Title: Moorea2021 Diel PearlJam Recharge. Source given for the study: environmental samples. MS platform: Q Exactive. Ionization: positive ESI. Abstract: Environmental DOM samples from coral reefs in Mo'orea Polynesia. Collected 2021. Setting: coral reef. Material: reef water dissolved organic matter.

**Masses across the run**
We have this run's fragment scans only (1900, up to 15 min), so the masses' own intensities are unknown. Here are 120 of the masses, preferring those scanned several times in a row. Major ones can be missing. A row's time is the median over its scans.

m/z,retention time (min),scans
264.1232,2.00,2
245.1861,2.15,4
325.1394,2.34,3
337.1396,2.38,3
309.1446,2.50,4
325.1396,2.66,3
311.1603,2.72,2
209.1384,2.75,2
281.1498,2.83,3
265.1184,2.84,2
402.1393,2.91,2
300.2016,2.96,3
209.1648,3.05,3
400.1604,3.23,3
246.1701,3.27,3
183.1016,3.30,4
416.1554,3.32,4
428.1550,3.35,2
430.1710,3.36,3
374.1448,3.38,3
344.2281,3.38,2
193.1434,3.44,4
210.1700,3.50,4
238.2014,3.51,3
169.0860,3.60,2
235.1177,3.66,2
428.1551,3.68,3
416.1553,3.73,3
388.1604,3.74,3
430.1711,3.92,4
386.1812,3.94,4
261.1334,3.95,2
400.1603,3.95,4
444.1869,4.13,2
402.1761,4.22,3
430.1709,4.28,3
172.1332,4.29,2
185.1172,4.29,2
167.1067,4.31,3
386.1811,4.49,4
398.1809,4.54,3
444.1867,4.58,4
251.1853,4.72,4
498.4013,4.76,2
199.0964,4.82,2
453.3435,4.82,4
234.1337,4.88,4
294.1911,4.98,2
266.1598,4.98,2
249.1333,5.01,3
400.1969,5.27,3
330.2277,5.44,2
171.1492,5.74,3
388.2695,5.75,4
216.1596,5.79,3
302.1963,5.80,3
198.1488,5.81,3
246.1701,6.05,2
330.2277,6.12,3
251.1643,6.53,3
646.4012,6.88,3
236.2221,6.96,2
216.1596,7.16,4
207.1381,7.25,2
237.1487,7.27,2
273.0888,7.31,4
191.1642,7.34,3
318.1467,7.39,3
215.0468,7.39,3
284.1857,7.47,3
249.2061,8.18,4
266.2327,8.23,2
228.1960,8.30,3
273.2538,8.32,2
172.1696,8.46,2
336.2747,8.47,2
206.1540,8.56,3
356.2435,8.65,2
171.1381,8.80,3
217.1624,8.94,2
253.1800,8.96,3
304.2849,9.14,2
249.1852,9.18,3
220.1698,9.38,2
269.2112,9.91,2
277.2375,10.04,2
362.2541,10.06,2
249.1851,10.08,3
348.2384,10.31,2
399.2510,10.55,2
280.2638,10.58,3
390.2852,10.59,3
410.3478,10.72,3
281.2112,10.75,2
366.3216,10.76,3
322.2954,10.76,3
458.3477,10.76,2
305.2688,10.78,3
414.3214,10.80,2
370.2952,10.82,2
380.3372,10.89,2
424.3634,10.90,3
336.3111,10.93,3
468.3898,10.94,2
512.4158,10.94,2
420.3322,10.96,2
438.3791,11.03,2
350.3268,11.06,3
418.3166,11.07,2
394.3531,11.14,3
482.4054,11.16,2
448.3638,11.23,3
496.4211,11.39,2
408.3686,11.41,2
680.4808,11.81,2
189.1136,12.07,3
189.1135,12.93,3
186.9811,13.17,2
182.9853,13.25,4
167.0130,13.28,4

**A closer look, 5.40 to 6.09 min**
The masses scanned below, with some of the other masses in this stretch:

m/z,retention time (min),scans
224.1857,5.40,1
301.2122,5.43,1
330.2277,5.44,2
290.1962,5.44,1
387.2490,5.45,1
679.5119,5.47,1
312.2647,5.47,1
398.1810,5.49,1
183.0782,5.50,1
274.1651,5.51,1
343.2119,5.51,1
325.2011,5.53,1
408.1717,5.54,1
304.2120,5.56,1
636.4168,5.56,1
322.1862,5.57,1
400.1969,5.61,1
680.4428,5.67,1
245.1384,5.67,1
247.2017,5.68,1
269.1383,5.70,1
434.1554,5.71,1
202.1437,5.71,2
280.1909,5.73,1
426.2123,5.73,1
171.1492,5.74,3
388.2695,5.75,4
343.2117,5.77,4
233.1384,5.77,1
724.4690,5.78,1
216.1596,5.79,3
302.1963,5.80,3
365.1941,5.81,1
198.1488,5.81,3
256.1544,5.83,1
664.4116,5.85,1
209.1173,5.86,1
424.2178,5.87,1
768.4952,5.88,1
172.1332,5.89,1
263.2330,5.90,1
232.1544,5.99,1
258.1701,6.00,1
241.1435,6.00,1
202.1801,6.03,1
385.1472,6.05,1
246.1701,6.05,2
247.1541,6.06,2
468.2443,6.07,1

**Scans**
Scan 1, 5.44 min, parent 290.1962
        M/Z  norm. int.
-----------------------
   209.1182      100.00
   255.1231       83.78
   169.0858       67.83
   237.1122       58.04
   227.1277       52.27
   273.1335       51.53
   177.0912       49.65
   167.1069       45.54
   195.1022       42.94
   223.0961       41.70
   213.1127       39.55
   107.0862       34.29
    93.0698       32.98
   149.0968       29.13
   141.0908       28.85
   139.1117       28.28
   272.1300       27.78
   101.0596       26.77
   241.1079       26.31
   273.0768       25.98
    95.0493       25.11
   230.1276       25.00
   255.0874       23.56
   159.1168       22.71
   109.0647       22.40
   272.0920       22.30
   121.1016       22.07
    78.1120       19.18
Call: Ion formula probably C14H28NO5+.
Peaks: 93.0698 = C7H9+; 95.0493 = C6H7O+; 101.0596 = C5H9O2+; 107.0862 = C8H11+; 109.0647 = C7H9O+; 121.1016 = C9H13+; 139.1117 = C9H15O+; 141.0908 = C8H13O2+; 149.0968 = C10H13O+; 159.1168 = C12H15+; 177.0912 = C11H13O2+; 195.1022 = C11H15O3+; 209.1182 = C12H17O3+; 213.1127 = C11H17O4+; 227.1277 = C12H19O4+

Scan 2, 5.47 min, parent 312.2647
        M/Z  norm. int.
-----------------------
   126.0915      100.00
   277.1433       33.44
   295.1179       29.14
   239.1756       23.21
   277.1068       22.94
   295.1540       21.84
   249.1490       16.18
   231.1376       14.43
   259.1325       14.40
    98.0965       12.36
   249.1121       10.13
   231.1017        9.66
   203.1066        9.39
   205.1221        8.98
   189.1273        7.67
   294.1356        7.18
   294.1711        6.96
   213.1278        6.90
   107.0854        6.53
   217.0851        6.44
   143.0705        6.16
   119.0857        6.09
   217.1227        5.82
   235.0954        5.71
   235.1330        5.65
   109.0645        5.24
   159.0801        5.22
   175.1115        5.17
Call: Ion formula probably C17H34N3O2+.

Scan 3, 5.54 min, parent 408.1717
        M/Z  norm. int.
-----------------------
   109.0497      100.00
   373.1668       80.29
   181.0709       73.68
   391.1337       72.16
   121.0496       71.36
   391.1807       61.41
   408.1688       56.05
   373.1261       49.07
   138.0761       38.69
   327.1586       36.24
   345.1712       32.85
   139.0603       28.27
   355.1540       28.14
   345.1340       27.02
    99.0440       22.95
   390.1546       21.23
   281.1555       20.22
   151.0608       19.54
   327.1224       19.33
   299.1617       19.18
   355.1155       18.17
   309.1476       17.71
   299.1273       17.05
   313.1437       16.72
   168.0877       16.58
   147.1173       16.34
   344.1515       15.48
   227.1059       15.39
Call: Small ions: 147.1173 C11H15+, 109.0497 C3H9O4+, 99.0440 C5H7O2+.

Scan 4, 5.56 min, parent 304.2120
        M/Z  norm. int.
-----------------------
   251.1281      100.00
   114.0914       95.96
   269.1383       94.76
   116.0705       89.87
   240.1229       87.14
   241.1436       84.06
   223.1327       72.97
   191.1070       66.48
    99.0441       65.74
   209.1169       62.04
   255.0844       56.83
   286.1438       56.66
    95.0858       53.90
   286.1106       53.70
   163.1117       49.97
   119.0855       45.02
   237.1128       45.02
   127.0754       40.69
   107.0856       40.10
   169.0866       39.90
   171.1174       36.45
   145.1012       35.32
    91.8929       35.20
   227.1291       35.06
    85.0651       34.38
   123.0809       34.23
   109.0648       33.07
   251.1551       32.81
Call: Ion formula probably C15H30NO5+. This ion alone may not settle the call.
Peaks: 85.0651 = C5H9O+; 95.0858 = C7H11+; 99.0441 = C5H7O2+; 107.0856 = C8H11+; 109.0648 = C7H9O+; 114.0914 = C6H12NO+; 116.0705 = C5H10NO2+; 119.0855 = C9H11+; 123.0809 = C8H11O+; 127.0754 = C7H11O2+; 145.1012 = C11H13+; 163.1117 = C11H15O+; 171.1174 = C13H15+; 191.1070 = C12H15O2+; 209.1169 = C12H17O3+; 223.1327 = C13H19O3+; 241.1436 = C13H21O4+

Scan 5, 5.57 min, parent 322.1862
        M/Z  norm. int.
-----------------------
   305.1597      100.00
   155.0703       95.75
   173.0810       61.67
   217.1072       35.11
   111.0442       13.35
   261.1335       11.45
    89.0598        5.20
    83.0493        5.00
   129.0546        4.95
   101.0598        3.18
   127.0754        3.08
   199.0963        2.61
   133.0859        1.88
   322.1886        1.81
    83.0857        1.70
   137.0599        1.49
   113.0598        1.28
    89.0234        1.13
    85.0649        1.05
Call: Tentatively 1,4,7,10,13-pentaoxacyclononadecane-14,19-dione, O=C1CCCCC(=O)OCCOCCOCCOCCO1 (C14H24O7, [M+NH4]+).
Candidates for C14H24O7 [M+NH4]+, with the chance of each: 1,4,7,10,13-pentaoxacyclononadecane-14,19-dione, O=C1CCCCC(=O)OCCOCCOCCOCCO1 (53%); not listed (47%)
Peaks: 83.0493 = C5H7O+; 89.0598 = C4H9O2+; 111.0442 = C6H7O2+; 129.0546 = C6H9O3+; 155.0703 = C8H11O3+; 173.0810 = C8H13O4+; 217.1072 = C10H17O5+; 261.1335 = C12H21O6+ (loss of C2H7NO); 305.1597 = C14H25O7+ (loss of NH3); 322.1886 = C14H28NO7+ (precursor)

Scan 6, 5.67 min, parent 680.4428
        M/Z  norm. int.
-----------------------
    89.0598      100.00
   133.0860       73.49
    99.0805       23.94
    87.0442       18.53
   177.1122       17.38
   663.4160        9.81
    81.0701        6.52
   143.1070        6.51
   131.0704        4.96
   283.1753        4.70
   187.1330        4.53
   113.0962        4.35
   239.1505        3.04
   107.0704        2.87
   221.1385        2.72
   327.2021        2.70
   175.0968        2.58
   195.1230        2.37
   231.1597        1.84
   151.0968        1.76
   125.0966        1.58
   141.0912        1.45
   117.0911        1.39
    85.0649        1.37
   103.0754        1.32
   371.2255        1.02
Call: [M+NH4]+ of C30H62O15; a weak lead is OCCOCCOCCOCCOCCOCCOCCCCOCCOCCOCCOCCOCCOCCOCCO or something close to it. Likely class: Organooxygen compounds.
Peaks: 81.0701 = C6H9+; 87.0442 = C4H7O2+; 89.0598 = C4H9O2+; 99.0805 = C6H11O+; 113.0962 = C7H13O+; 131.0704 = C6H11O3+; 133.0860 = C6H13O3+; 143.1070 = C8H15O2+; 177.1122 = C8H17O4+; 187.1330 = C10H19O3+; 283.1753 = C12H27O7+; 663.4160 = C30H63O15+ (loss of NH3)

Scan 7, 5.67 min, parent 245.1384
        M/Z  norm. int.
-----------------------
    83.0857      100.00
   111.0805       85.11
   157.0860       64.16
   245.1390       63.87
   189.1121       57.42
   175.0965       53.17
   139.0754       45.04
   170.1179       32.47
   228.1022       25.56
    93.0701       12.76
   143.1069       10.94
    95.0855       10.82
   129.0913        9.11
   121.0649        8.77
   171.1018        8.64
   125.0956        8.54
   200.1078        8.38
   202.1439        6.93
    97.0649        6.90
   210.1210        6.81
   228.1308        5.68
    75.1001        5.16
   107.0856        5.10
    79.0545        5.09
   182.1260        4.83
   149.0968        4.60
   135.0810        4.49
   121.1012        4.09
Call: C12H21O5+; most likely C12H20O5 as [M+H]+. No structure assigned.
Peaks: 79.0545 = C6H7+; 83.0857 = C6H11+; 93.0701 = C7H9+; 95.0855 = C7H11+; 97.0649 = C6H9O+; 107.0856 = C8H11+; 111.0805 = C7H11O+; 121.0649 = C8H9O+; 121.1012 = C9H13+; 125.0956 = C8H13O+; 129.0913 = C7H13O2+; 135.0810 = C9H11O+; 139.0754 = C8H11O2+; 143.1069 = C8H15O2+; 149.0968 = C10H13O+; 157.0860 = C8H13O3+ (loss of C4H8O2); 171.1018 = C9H15O3+ (loss of C3H6O2); 175.0965 = C8H15O4+ (loss of C4H6O); 189.1121 = C9H17O4+ (loss of C3H4O); 245.1390 = C12H21O5+ (precursor)

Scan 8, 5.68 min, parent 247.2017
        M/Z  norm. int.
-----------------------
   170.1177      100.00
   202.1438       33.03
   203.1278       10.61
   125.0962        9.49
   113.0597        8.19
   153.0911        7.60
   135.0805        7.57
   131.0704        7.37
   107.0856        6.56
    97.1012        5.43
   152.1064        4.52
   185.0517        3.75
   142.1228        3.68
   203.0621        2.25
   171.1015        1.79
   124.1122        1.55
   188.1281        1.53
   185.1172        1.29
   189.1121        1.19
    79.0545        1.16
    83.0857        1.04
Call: Ion formula probably C12H27N2O3+.
Peaks: 97.1012 = C7H13+; 107.0856 = C8H11+; 113.0597 = C6H9O2+; 125.0962 = C8H13O+; 131.0704 = C6H11O3+; 135.0805 = C9H11O+; 152.1064 = C9H14NO+; 170.1177 = C9H16NO2+; 202.1438 = C10H20NO3+ (loss of C2H7N)

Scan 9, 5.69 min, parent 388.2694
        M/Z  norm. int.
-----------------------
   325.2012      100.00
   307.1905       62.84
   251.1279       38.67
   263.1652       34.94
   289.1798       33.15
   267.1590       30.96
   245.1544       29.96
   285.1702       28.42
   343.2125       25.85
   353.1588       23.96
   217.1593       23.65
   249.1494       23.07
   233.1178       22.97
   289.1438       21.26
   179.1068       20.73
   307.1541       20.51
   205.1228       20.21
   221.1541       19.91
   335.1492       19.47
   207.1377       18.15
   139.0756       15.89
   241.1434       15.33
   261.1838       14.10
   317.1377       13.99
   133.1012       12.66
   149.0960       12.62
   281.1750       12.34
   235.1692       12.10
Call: Ranked ion formulas (unconfirmed): C20H38NO6+ 0.27. Neutral losses: C2H7N to 343.2125. Small ions: 149.0960 C10H13O+, 133.1012 C10H13+.

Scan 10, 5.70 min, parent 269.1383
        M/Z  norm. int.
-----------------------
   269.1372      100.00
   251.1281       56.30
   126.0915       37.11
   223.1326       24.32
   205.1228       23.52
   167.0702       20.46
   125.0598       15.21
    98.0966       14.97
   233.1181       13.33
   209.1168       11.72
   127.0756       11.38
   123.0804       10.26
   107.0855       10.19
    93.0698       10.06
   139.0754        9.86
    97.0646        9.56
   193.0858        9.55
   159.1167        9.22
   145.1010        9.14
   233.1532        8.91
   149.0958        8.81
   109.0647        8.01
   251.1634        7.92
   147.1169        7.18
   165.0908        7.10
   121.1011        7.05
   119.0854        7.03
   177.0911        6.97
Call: C14H21O5+; most likely C14H20O5 as [M+H]+. No structure assigned.
Peaks: 93.0698 = C7H9+; 97.0646 = C6H9O+; 107.0855 = C8H11+; 109.0647 = C7H9O+; 119.0854 = C9H11+; 121.1011 = C9H13+; 123.0804 = C8H11O+; 125.0598 = C7H9O2+; 127.0756 = C7H11O2+; 139.0754 = C8H11O2+; 145.1010 = C11H13+; 147.1169 = C11H15+; 149.0958 = C10H13O+; 159.1167 = C12H15+; 165.0908 = C10H13O2+; 167.0702 = C9H11O3+; 177.0911 = C11H13O2+ (loss of C3H8O3); 193.0858 = C11H13O3+ (loss of C3H8O2); 205.1228 = C13H17O2+ (loss of CH2O2 + H2O); 209.1168 = C12H17O3+ (loss of C2H4O2); 223.1326 = C13H19O3+ (loss of CH2O2); 233.1181 = C14H17O3+ (loss of 2 H2O); 251.1281 = C14H19O4+ (loss of H2O); 269.1372 = C14H21O5+ (precursor)

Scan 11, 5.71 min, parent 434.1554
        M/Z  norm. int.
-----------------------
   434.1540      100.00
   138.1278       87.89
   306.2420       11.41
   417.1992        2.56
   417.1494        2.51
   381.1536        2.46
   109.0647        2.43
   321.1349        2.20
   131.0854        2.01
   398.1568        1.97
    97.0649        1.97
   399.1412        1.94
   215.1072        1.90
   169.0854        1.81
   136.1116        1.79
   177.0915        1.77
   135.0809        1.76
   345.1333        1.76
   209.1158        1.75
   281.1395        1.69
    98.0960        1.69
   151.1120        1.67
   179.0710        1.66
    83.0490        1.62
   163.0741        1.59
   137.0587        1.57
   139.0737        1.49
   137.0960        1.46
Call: Ranked ion formulas (unconfirmed): C20H24N3O8+ 0.18. Small ions: 138.1278 C9H16N+.

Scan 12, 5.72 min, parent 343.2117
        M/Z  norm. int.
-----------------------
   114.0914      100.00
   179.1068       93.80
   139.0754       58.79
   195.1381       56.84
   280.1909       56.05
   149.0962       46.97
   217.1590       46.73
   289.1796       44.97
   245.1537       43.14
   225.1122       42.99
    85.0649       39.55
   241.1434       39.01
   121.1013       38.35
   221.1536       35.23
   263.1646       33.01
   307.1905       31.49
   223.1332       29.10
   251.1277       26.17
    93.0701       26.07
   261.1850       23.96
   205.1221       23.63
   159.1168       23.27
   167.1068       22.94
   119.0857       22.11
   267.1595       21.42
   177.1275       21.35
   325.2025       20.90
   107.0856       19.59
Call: C18H31O6+; most likely C18H30O6 as [M+H]+. No structure assigned.
Peaks: 85.0649 = C5H9O+; 93.0701 = C7H9+; 107.0856 = C8H11+; 119.0857 = C9H11+; 121.1013 = C9H13+; 139.0754 = C8H11O2+; 149.0962 = C10H13O+; 159.1168 = C12H15+; 167.1068 = C10H15O2+; 177.1275 = C12H17O+; 179.1068 = C11H15O2+; 195.1381 = C12H19O2+; 217.1590 = C15H21O+; 221.1536 = C14H21O2+; 223.1332 = C13H19O3+; 225.1122 = C12H17O4+; 241.1434 = C13H21O4+; 245.1537 = C16H21O2+; 261.1850 = C17H25O2+; 263.1646 = C16H23O3+; 267.1595 = C15H23O4+ (loss of C3H8O2); 289.1796 = C18H25O3+ (loss of 3 H2O); 307.1905 = C18H27O4+ (loss of 2 H2O); 325.2025 = C18H29O5+ (loss of H2O)

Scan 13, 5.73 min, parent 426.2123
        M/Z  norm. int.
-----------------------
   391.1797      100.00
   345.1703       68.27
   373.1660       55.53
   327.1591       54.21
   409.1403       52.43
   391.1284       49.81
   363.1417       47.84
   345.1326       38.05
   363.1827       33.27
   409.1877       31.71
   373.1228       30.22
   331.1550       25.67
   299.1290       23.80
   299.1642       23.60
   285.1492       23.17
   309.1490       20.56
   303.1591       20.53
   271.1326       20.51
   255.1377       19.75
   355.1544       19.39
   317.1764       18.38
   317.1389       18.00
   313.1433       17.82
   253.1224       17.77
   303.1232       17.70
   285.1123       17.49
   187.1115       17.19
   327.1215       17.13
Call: C21H32NO8+; most likely C21H28O8 as [M+NH4]+. No structure assigned.
Peaks: 187.1115 = C13H15O+; 285.1492 = C18H21O3+; 299.1290 = C18H19O4+; 299.1642 = C19H23O3+; 303.1591 = C18H23O4+; 309.1490 = C20H21O3+; 313.1433 = C19H21O4+; 317.1389 = C18H21O5+; 317.1764 = C19H25O4+; 327.1591 = C20H23O4+; 331.1550 = C19H23O5+; 345.1326 = C19H21O6+; 345.1703 = C20H25O5+; 355.1544 = C21H23O5+; 373.1660 = C21H25O6+ (loss of 2 H2O + NH3); 409.1877 = C21H29O8+ (loss of NH3)

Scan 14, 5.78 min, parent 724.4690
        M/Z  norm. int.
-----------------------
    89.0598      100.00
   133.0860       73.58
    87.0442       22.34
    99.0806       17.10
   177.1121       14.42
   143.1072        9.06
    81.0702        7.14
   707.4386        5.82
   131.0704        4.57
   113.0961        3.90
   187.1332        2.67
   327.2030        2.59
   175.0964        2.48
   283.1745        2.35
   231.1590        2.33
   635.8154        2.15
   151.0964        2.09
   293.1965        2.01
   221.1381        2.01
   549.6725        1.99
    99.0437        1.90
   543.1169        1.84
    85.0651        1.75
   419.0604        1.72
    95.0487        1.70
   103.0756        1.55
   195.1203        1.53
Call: C32H70NO16+; most likely C32H66O16 as [M+NH4]+. No structure assigned. Likely class: Organooxygen compounds.
Peaks: 81.0702 = C6H9+; 87.0442 = C4H7O2+; 89.0598 = C4H9O2+; 99.0806 = C6H11O+; 131.0704 = C6H11O3+; 133.0860 = C6H13O3+; 143.1072 = C8H15O2+; 177.1121 = C8H17O4+

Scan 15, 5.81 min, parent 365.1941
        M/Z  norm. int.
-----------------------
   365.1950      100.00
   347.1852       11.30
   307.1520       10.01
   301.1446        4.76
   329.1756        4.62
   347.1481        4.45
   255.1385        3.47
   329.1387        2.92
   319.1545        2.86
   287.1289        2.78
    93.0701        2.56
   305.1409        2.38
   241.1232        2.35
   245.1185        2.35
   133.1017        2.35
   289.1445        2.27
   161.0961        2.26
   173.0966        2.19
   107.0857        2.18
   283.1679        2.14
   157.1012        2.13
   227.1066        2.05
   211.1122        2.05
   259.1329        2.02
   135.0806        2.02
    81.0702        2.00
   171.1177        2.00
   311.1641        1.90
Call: Elutes with scan 12, and the two masses fit one molecule, C18H30O6, as [M+H]+ there and [M+Na]+ here. So this ion is probably C18H30NaO6+.
Peaks: 81.0702 = C6H9+; 93.0701 = C7H9+; 107.0857 = C8H11+; 133.1017 = C10H13+; 135.0806 = C9H11O+; 157.1012 = C12H13+; 161.0961 = C11H13O+; 171.1177 = C13H15+; 173.0966 = C12H13O+; 211.1122 = C15H15O+; 227.1066 = C15H15O2+; 241.1232 = C16H17O2+; 245.1185 = C15H17O3+; 255.1385 = C17H19O2+; 259.1329 = C16H19O3+; 307.1520 = C15H24NaO5+ (loss of C3H6O); 365.1950 = C18H30NaO6+ (precursor)

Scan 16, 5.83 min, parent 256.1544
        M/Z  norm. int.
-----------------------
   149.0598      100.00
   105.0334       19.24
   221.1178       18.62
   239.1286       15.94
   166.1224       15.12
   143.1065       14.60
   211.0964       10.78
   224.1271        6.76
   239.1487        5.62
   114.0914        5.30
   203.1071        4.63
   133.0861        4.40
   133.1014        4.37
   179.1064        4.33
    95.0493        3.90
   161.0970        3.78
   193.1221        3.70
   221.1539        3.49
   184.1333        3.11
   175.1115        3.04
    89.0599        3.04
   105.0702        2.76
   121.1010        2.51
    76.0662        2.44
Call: C13H22NO4+; most likely C13H18O4 as [M+NH4]+. No structure assigned. Much of the strong signal is not assigned to this ion.

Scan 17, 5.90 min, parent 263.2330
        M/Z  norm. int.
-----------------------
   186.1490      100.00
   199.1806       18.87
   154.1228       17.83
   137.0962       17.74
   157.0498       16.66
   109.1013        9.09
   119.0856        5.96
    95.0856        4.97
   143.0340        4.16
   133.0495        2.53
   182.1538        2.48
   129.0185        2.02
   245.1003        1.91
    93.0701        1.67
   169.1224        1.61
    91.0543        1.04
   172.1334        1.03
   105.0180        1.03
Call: Ranked ion formulas (unconfirmed): C13H31N2O3+ 0.30.

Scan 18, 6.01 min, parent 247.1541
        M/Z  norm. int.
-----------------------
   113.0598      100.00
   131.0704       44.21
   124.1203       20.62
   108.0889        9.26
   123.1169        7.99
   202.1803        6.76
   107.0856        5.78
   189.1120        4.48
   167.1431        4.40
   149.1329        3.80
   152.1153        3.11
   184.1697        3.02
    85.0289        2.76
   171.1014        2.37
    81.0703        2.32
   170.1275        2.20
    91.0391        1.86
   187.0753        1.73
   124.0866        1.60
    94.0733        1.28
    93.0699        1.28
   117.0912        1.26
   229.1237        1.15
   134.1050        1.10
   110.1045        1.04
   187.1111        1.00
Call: C12H23O5+; most likely C12H22O5 as [M+H]+. No structure assigned.
Peaks: 107.0856 = C8H11+; 113.0598 = C6H9O2+; 123.1169 = C9H15+; 131.0704 = C6H11O3+; 167.1431 = C11H19O+ (loss of CH4O4); 189.1120 = C9H17O4+ (loss of C3H6O)

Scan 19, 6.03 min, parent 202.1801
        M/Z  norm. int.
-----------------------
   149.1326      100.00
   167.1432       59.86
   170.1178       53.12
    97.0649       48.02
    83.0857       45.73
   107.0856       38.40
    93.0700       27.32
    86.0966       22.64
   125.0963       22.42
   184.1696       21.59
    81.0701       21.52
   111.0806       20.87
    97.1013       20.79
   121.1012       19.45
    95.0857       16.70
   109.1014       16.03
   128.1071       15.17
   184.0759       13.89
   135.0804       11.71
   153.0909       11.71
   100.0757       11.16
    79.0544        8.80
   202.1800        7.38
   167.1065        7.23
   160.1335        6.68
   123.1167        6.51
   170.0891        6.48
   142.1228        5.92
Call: C11H24NO2+; most likely C11H23NO2 as [M+H]+. No structure assigned.
Candidates for C11H23NO2 [M+H]+, with the chance of each: 3-hydroxyundecanamide, CCCCCCCCC(O)CC(N)=O (10%); 11-hydroxyundecanamide, NC(=O)CCCCCCCCCCO (7%); not listed (83%)
Peaks: 79.0544 = C6H7+; 81.0701 = C6H9+; 83.0857 = C6H11+; 86.0966 = C5H12N+; 93.0700 = C7H9+; 95.0857 = C7H11+; 97.0649 = C6H9O+; 97.1013 = C7H13+; 100.0757 = C5H10NO+; 107.0856 = C8H11+; 109.1014 = C8H13+; 111.0806 = C7H11O+; 121.1012 = C9H13+; 123.1167 = C9H15+; 125.0963 = C8H13O+; 128.1071 = C7H14NO+ (loss of C4H10O); 142.1228 = C8H16NO+ (loss of C3H8O); 149.1326 = C11H17+ (loss of 2 H2O + NH3); 160.1335 = C8H18NO2+ (loss of C3H6); 167.1432 = C11H19O+ (loss of H2O + NH3); 184.1696 = C11H22NO+ (loss of H2O); 202.1800 = C11H24NO2+ (precursor)

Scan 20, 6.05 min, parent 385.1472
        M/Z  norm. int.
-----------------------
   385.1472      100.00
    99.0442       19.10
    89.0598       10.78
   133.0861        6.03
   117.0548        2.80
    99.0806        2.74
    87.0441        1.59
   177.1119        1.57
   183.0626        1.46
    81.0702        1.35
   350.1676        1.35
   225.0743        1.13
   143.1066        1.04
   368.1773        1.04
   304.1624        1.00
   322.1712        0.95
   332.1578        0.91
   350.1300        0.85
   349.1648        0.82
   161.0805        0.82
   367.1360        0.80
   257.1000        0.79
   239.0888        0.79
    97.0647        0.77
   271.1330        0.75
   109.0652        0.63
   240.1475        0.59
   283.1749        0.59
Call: Ion formula probably C16H26NaO9+.
Peaks: 81.0702 = C6H9+; 87.0441 = C4H7O2+; 89.0598 = C4H9O2+; 97.0647 = C6H9O+; 99.0442 = C5H7O2+; 99.0806 = C6H11O+; 117.0548 = C5H9O3+; 133.0861 = C6H13O3+; 143.1066 = C8H15O2+; 161.0805 = C7H13O4+; 177.1119 = C8H17O4+; 183.0626 = C7H12NaO4+; 225.0743 = C9H14NaO5+; 239.0888 = C10H16NaO5+; 257.1000 = C10H18NaO6+; 367.1360 = C16H24NaO8+ (loss of H2O); 385.1472 = C16H26NaO9+ (precursor)

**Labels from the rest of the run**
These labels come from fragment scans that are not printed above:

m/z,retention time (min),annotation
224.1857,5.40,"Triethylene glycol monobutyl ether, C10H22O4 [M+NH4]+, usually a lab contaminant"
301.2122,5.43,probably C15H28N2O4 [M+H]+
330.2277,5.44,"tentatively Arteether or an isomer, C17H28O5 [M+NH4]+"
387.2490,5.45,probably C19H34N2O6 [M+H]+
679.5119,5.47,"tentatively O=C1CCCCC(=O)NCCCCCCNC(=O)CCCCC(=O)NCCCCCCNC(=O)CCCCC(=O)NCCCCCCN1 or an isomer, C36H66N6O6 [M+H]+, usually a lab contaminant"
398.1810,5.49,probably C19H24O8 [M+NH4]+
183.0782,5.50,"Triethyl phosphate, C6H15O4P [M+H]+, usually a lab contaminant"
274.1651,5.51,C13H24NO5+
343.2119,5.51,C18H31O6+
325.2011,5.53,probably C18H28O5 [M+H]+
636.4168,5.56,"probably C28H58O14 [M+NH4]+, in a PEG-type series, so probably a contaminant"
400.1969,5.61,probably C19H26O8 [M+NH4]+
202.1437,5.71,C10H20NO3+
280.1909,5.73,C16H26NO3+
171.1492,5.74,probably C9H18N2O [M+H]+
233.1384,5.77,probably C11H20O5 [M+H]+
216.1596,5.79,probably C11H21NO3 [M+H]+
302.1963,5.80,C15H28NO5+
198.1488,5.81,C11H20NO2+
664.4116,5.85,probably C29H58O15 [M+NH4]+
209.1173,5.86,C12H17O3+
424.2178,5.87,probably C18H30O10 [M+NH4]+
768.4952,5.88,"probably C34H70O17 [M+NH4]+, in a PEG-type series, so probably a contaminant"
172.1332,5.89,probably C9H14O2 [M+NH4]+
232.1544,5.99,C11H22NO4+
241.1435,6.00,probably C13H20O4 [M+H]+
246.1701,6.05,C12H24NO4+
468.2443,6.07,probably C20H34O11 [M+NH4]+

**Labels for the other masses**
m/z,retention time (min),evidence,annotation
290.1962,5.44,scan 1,tentatively C14H28NO5+
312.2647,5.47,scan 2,tentatively C17H34N3O2+
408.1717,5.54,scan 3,no label
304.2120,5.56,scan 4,tentatively C15H30NO5+
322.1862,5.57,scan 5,"tentatively 1,4,7,10,13-pentaoxacyclononadecane-14,19-dione, C14H24O7 [M+NH4]+, usually a lab contaminant"
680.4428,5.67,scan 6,"tentatively OCCOCCOCCOCCOCCOCCOCCCCOCCOCCOCCOCCOCCOCCOCCO or an isomer, C30H62O15 [M+NH4]+, usually a lab contaminant"
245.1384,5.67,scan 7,probably C12H20O5 [M+H]+
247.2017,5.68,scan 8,tentatively C12H27N2O3+
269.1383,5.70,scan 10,probably C14H20O5 [M+H]+
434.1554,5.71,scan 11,no label
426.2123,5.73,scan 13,probably C21H28O8 [M+NH4]+
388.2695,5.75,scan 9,no label
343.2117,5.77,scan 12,probably C18H30O6 [M+H]+
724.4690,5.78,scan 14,"probably C32H66O16 [M+NH4]+, in a PEG-type series, so probably a contaminant"
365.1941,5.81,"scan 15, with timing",probably [M+Na]+ of the molecule that gives 343.2117 (C18H30O6)
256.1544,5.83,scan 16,probably C13H18O4 [M+NH4]+ (the spectrum may be mixed)
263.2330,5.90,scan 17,no label
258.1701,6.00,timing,probably [M+NH4]+ of the molecule that gives 241.1435 (C13H20O4)
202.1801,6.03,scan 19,probably C11H23NO2 [M+H]+
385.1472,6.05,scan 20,tentatively C16H26NaO9+
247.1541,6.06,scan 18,probably C12H22O5 [M+H]+

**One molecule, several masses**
- At 5.77 min, 2 masses probably come from one molecule, C18H30O6: 343.2117 [M+H]+ and 365.1941 [M+Na]+.
- At 6.00 min, 2 masses probably come from one molecule, C13H20O4: 241.1435 [M+H]+ and 258.1701 [M+NH4]+.